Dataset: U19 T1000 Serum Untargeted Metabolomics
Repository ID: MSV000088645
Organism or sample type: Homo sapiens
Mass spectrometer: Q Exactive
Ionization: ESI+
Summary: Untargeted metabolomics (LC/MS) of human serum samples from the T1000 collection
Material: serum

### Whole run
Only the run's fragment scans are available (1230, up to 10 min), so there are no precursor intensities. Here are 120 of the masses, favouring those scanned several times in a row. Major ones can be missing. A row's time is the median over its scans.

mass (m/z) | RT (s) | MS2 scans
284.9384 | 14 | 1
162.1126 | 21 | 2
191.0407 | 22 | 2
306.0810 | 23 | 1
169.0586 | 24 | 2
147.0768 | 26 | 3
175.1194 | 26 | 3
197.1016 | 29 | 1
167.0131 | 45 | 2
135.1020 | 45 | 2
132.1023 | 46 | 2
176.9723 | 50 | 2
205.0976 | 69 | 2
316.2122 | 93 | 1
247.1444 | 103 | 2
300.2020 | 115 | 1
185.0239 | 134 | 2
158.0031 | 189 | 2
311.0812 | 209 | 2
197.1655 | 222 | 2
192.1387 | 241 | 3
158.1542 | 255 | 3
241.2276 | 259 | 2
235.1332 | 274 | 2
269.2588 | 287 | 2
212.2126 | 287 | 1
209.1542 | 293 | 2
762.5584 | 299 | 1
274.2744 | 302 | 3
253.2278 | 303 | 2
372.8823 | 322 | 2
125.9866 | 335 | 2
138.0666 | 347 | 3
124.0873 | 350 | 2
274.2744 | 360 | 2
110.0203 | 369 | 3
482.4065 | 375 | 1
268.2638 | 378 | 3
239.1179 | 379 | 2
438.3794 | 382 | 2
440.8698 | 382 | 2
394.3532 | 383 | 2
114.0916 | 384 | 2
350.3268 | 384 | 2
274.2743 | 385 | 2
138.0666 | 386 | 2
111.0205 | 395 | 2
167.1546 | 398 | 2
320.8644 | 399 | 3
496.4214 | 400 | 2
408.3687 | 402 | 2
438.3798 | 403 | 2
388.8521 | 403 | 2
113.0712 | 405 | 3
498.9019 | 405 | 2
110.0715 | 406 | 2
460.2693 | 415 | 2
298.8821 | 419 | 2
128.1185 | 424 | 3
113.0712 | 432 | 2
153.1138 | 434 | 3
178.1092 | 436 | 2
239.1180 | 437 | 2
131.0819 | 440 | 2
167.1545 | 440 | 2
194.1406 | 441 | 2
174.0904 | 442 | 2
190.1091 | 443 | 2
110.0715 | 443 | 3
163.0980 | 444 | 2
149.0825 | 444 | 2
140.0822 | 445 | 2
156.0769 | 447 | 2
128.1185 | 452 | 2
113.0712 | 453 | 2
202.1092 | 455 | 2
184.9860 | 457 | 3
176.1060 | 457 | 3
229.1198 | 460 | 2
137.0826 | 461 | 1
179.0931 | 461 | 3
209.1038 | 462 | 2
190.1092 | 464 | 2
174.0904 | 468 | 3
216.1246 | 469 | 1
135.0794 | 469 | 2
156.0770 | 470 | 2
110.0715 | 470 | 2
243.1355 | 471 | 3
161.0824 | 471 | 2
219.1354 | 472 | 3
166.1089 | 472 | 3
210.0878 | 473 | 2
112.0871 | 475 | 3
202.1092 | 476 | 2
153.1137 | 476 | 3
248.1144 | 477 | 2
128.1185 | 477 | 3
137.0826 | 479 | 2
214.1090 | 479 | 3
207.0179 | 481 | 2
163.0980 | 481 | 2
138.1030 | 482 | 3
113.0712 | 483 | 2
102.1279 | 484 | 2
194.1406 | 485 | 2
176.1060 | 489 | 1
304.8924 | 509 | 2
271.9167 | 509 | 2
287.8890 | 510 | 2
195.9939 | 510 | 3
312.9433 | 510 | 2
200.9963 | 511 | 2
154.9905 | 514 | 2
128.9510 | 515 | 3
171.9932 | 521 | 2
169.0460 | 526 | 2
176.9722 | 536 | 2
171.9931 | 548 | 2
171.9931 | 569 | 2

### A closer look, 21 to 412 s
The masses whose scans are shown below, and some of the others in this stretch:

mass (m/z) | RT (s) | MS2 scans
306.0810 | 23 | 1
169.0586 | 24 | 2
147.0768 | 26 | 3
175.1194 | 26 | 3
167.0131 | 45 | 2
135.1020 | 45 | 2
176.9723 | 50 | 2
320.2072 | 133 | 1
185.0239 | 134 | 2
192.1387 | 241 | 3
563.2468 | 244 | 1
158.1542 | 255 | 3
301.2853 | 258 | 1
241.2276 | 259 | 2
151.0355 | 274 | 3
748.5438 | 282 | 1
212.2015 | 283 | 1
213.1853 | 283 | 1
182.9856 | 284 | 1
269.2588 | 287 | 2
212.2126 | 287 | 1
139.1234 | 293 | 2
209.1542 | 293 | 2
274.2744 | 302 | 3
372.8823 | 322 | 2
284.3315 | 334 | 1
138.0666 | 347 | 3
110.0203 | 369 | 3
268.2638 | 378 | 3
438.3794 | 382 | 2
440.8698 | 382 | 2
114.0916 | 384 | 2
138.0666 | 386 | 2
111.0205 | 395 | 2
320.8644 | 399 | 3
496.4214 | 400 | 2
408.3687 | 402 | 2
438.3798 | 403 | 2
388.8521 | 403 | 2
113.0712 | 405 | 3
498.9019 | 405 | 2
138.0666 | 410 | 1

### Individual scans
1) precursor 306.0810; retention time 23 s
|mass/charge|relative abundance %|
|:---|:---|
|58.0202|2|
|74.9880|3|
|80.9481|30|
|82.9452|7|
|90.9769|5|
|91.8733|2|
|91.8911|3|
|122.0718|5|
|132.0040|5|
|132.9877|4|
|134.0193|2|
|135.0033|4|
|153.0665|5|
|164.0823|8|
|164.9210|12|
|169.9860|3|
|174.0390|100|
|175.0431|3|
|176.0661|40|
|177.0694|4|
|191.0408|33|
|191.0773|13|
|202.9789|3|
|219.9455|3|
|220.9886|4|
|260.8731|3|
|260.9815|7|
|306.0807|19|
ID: Tentatively Guanosine, Nc1nc2c(ncn2C2OC(CO)C(O)C2O)c(=O)[nH]1 or a related isomer (C10H13N5O5, [M+Na]+). (p = 0.60). Class: Purine nucleosides.
Peak formulas, by exact mass: 122.0718: C6H8N3+; 135.0033: C2H3N2O5+; 153.0665: C7H9N2O2+; 164.0823: C8H10N3O+; 174.0390: C5H5N5NaO+; 176.0661: C5H10N3O4+; 191.0408: C4H7N4O5+; 191.0773: C5H11N4O4+; 306.0807: C10H13N5NaO5+ precursor
Ranked candidates for C10H13N5O5 [M+Na]+: Guanosine, Nc1nc2c(ncn2C2OC(CO)C(O)C2O)c(=O)[nH]1 37%; Crotonoside, Nc1nc(O)nc2c1ncn2C1OC(CO)C(O)C1O 4%; 9-pentofuranosyl-9H-purin-6-amine 1-oxide, N=c1c2ncn(C3OC(CO)C(O)C3O)c2ncn1O 3%; not listed 56%

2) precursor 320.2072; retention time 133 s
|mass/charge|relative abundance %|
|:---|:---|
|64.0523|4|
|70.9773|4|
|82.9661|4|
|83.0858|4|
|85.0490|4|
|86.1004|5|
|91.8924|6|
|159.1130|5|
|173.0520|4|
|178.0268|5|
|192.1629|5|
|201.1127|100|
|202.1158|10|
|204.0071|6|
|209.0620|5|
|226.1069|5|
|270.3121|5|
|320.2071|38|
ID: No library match. Candidate ion formulas, none certain: C15H30NO6+, score 0.08. Low-mass fragments fit 159.1130 C7H15N2O2+.

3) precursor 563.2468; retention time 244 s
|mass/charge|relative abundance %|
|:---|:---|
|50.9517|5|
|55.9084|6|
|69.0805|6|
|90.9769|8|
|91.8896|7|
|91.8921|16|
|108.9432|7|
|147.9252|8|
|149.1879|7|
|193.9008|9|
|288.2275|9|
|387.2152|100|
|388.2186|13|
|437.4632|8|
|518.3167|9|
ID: Ion formula probably C27H40NaO11+. (p = 0.79).
Peak formulas, by exact mass: 387.2152: C21H32NaO5+

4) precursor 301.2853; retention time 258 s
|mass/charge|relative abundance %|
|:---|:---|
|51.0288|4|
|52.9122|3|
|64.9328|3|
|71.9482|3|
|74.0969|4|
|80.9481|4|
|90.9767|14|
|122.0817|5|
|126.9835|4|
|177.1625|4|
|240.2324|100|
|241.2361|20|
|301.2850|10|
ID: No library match. Candidate ion formulas, none certain: C17H37N2O2+, score 0.22.

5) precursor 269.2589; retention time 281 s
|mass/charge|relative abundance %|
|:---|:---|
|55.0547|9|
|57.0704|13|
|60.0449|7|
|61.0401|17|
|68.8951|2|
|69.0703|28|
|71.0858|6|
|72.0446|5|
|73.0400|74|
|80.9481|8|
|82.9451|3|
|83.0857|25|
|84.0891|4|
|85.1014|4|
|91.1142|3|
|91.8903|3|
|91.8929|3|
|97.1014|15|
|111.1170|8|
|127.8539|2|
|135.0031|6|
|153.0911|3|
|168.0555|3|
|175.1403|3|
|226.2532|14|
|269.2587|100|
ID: Ion C16H33N2O+, likely [M+H]+ of C16H32N2O; structure open. (p = 0.80).
Peak formulas, by exact mass: 55.0547: C4H7+; 57.0704: C4H9+; 60.0449: C2H6NO+; 69.0703: C5H9+; 71.0858: C5H11+; 72.0446: C3H6NO+; 73.0400: C2H5N2O+; 83.0857: C6H11+; 85.1014: C6H13+; 97.1014: C7H13+; 111.1170: C8H15+; 226.2532: C15H32N+ (loss of HNCO); 269.2587: C16H33N2O+ precursor

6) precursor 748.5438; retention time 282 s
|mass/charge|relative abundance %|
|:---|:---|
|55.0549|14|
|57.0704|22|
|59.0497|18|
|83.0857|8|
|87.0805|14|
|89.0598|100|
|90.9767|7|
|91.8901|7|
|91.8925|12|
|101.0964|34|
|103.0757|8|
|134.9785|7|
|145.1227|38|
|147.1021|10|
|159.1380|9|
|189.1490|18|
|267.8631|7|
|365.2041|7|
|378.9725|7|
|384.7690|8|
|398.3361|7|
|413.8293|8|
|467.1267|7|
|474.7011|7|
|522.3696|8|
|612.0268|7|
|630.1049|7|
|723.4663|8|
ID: Ion C36H78NO14+, likely [M+NH4]+ of C36H74O14; structure open. (p = 0.86). Class: Organooxygen compounds. A better scan would help confirm this.
Peak formulas, by exact mass: 55.0549: C4H7+; 57.0704: C4H9+; 59.0497: C3H7O+; 83.0857: C6H11+; 87.0805: C5H11O+; 89.0598: C4H9O2+; 101.0964: C6H13O+; 103.0757: C5H11O2+; 145.1227: C8H17O2+; 147.1021: C7H15O3+; 159.1380: C9H19O2+; 189.1490: C10H21O3+

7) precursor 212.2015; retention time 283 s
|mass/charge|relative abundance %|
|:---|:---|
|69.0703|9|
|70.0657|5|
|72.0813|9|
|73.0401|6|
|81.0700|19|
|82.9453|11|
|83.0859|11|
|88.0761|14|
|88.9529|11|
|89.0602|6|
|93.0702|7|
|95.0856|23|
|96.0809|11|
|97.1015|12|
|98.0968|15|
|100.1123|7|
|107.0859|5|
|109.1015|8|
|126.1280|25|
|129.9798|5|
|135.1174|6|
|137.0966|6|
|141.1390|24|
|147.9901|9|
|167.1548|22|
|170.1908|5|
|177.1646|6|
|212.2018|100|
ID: Ion C13H26NO+, likely [M+H]+ of C13H25NO; structure open. (p = 0.83).
Peak formulas, by exact mass: 69.0703: C5H9+; 70.0657: C4H8N+; 72.0813: C4H10N+; 81.0700: C6H9+; 83.0859: C6H11+; 88.0761: C4H10NO+; 93.0702: C7H9+; 95.0856: C7H11+; 96.0809: C6H10N+; 97.1015: C7H13+; 98.0968: C6H12N+; 100.1123: C6H14N+; 107.0859: C8H11+; 109.1015: C8H13+; 126.1280: C8H16N+ (loss of C5H10O); 135.1174: C10H15+; 170.1908: C11H24N+ (loss of C2H2O); 177.1646: C13H21+ (loss of H2O + NH3); 212.2018: C13H26NO+ precursor
Ranked candidates for C13H25NO [M+H]+: N-Ethyl-4-menthane-3-carboxamide, CCNC(=O)C1CC(C)CCC1C(C)C 33%; N-undec-10-enylacetamide, C=CCCCCCCCCCNC(C)=O 4%; not listed 63%

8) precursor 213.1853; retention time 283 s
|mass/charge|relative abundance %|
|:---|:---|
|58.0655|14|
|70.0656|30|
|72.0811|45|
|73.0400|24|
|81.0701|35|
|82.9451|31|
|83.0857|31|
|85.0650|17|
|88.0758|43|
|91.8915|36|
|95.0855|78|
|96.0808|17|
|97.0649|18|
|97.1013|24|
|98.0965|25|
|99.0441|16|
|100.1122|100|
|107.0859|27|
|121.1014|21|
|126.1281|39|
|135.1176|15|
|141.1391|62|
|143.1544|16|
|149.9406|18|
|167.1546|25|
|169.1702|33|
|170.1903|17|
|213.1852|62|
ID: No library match. Formula: undetermined. Low-mass fragments fit 169.1702 C10H21N2+, 167.1546 C10H19N2+, 143.1544 C8H19N2+, 141.1391 C8H17N2+, 99.0441 C5H7O2+, 97.1013 C7H13+, 97.0649 C6H9O+, 95.0855 C7H11+, 85.0650 C5H9O+, 83.0857 C6H11+, 81.0701 C6H9+.

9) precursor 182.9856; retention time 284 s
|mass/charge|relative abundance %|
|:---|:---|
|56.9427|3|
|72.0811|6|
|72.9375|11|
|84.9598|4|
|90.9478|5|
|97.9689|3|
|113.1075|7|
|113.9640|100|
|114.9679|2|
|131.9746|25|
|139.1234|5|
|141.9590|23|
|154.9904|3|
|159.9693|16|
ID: Likely inorganic or metal-containing ion. (p = 0.80)

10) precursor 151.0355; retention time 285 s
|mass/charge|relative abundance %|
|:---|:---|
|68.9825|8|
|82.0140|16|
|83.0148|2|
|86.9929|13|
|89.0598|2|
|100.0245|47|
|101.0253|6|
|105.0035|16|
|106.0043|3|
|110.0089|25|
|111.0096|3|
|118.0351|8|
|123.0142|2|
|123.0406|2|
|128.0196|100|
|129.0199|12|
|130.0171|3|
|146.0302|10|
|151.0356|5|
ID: Probably not a sample metabolite as such: magnesium adduct ion, MgC5H7N2O2+. (p = 0.79)

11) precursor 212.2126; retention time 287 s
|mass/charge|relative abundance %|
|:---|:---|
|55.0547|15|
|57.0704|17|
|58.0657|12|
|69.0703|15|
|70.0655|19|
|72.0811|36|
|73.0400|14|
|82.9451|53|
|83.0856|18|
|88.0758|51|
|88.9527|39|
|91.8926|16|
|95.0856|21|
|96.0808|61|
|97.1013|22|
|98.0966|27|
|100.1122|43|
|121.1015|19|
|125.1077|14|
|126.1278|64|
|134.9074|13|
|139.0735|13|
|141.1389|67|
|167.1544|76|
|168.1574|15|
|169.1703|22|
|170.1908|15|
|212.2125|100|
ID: Ion C12H26N3+, likely [M+H]+ of C12H25N3; structure open. (p = 0.86).
Peak formulas, by exact mass: 55.0547: C4H7+; 57.0704: C4H9+; 58.0657: C3H8N+; 69.0703: C5H9+; 70.0655: C4H8N+; 72.0811: C4H10N+; 83.0856: C6H11+; 95.0856: C7H11+; 96.0808: C6H10N+; 97.1013: C7H13+; 98.0966: C6H12N+; 100.1122: C6H14N+; 125.1077: C7H13N2+ (loss of C5H13N); 126.1278: C8H16N+ (loss of C4H10N2); 141.1389: C8H17N2+ (loss of C4H9N); 167.1544: C10H19N2+ (loss of C2H7N); 169.1703: C10H21N2+ (loss of C2H5N); 170.1908: C11H24N+ (loss of CH2N2); 212.2125: C12H26N3+ precursor

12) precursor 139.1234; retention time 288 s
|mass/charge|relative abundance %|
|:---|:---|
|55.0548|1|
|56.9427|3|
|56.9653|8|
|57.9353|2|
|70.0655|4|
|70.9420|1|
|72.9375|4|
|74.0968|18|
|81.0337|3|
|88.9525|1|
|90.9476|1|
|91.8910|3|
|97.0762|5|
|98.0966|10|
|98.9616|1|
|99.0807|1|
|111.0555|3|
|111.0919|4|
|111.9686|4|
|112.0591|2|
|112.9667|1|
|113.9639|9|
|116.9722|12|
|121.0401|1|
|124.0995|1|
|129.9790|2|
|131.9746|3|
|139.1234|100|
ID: Ion formula probably C8H15N2+. May be an in-source fragment.

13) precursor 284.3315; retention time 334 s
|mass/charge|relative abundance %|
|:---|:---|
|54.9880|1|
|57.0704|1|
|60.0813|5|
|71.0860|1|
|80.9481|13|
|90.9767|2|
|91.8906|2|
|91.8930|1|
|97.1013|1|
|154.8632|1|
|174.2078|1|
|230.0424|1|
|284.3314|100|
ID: Ion formula probably C19H42N+.

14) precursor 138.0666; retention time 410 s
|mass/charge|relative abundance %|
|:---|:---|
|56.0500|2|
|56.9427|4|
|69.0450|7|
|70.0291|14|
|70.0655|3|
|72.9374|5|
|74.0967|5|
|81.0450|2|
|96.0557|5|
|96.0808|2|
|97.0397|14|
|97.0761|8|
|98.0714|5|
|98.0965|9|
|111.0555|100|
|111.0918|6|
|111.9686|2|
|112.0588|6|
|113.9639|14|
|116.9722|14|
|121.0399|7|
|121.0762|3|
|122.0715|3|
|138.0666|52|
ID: Ion formula probably C6H8N3O+. This spectrum alone may not be enough to confirm it. (p = 0.75).
Peak formulas, by exact mass: 69.0450: C3H5N2+ (loss of C3H3NO); 70.0291: C3H4NO+ (loss of C3H4N2); 96.0557: C4H6N3+ (loss of C2H2O); 97.0397: C4H5N2O+ (loss of C2H3N); 111.0555: C5H7N2O+ (loss of HCN); 121.0399: C6H5N2O+ (loss of NH3); 138.0666: C6H8N3O+ precursor

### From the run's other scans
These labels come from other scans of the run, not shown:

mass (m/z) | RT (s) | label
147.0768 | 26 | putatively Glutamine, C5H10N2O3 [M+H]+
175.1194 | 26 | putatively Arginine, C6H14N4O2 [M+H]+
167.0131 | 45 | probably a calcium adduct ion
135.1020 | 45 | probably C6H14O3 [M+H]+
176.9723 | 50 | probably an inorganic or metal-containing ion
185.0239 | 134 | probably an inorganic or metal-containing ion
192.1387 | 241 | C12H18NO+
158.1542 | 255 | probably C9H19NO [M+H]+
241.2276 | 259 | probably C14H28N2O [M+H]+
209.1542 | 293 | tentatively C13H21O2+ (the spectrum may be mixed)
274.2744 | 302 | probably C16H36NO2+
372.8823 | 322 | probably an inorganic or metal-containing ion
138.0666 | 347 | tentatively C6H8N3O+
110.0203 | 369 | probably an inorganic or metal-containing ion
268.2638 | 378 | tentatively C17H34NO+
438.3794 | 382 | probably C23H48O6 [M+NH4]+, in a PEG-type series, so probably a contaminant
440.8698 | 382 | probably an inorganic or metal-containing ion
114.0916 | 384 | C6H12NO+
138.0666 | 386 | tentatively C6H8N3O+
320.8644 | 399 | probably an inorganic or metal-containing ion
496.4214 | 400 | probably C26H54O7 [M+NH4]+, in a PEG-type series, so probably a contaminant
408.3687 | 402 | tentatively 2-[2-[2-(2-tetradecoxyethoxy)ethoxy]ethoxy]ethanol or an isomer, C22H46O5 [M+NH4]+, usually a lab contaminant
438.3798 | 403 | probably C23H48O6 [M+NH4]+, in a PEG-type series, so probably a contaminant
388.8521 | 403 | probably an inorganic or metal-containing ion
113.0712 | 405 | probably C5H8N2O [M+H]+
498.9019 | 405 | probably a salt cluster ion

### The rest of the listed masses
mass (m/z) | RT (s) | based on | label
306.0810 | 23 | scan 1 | tentatively Guanosine or an isomer, C10H13N5O5 [M+Na]+
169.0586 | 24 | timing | probably [M+Na]+ of the molecule that gives 147.0768 (putatively Glutamine)
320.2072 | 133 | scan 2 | unassigned
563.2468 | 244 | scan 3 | tentatively C27H40NaO11+
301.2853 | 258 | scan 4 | unassigned
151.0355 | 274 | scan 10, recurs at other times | probably a magnesium adduct ion (perhaps background, or a peak's tail)
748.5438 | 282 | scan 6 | probably C36H74O14 [M+NH4]+
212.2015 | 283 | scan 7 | probably C13H25NO [M+H]+
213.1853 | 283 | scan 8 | unassigned
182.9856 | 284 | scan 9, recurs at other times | probably an inorganic or metal-containing ion (perhaps background, or a peak's tail)
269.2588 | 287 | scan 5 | probably C16H32N2O [M+H]+
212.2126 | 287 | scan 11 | probably C12H25N3 [M+H]+
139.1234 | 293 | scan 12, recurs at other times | tentatively C8H15N2+ (perhaps background, or a peak's tail)
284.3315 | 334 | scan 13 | tentatively C19H42N+
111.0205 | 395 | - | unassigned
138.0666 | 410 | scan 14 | tentatively C6H8N3O+

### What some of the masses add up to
- At 26 s, 2 masses probably come from one molecule, putatively Glutamine (C5H10N2O3): 147.0768 [M+H]+ and 169.0586 [M+Na]+.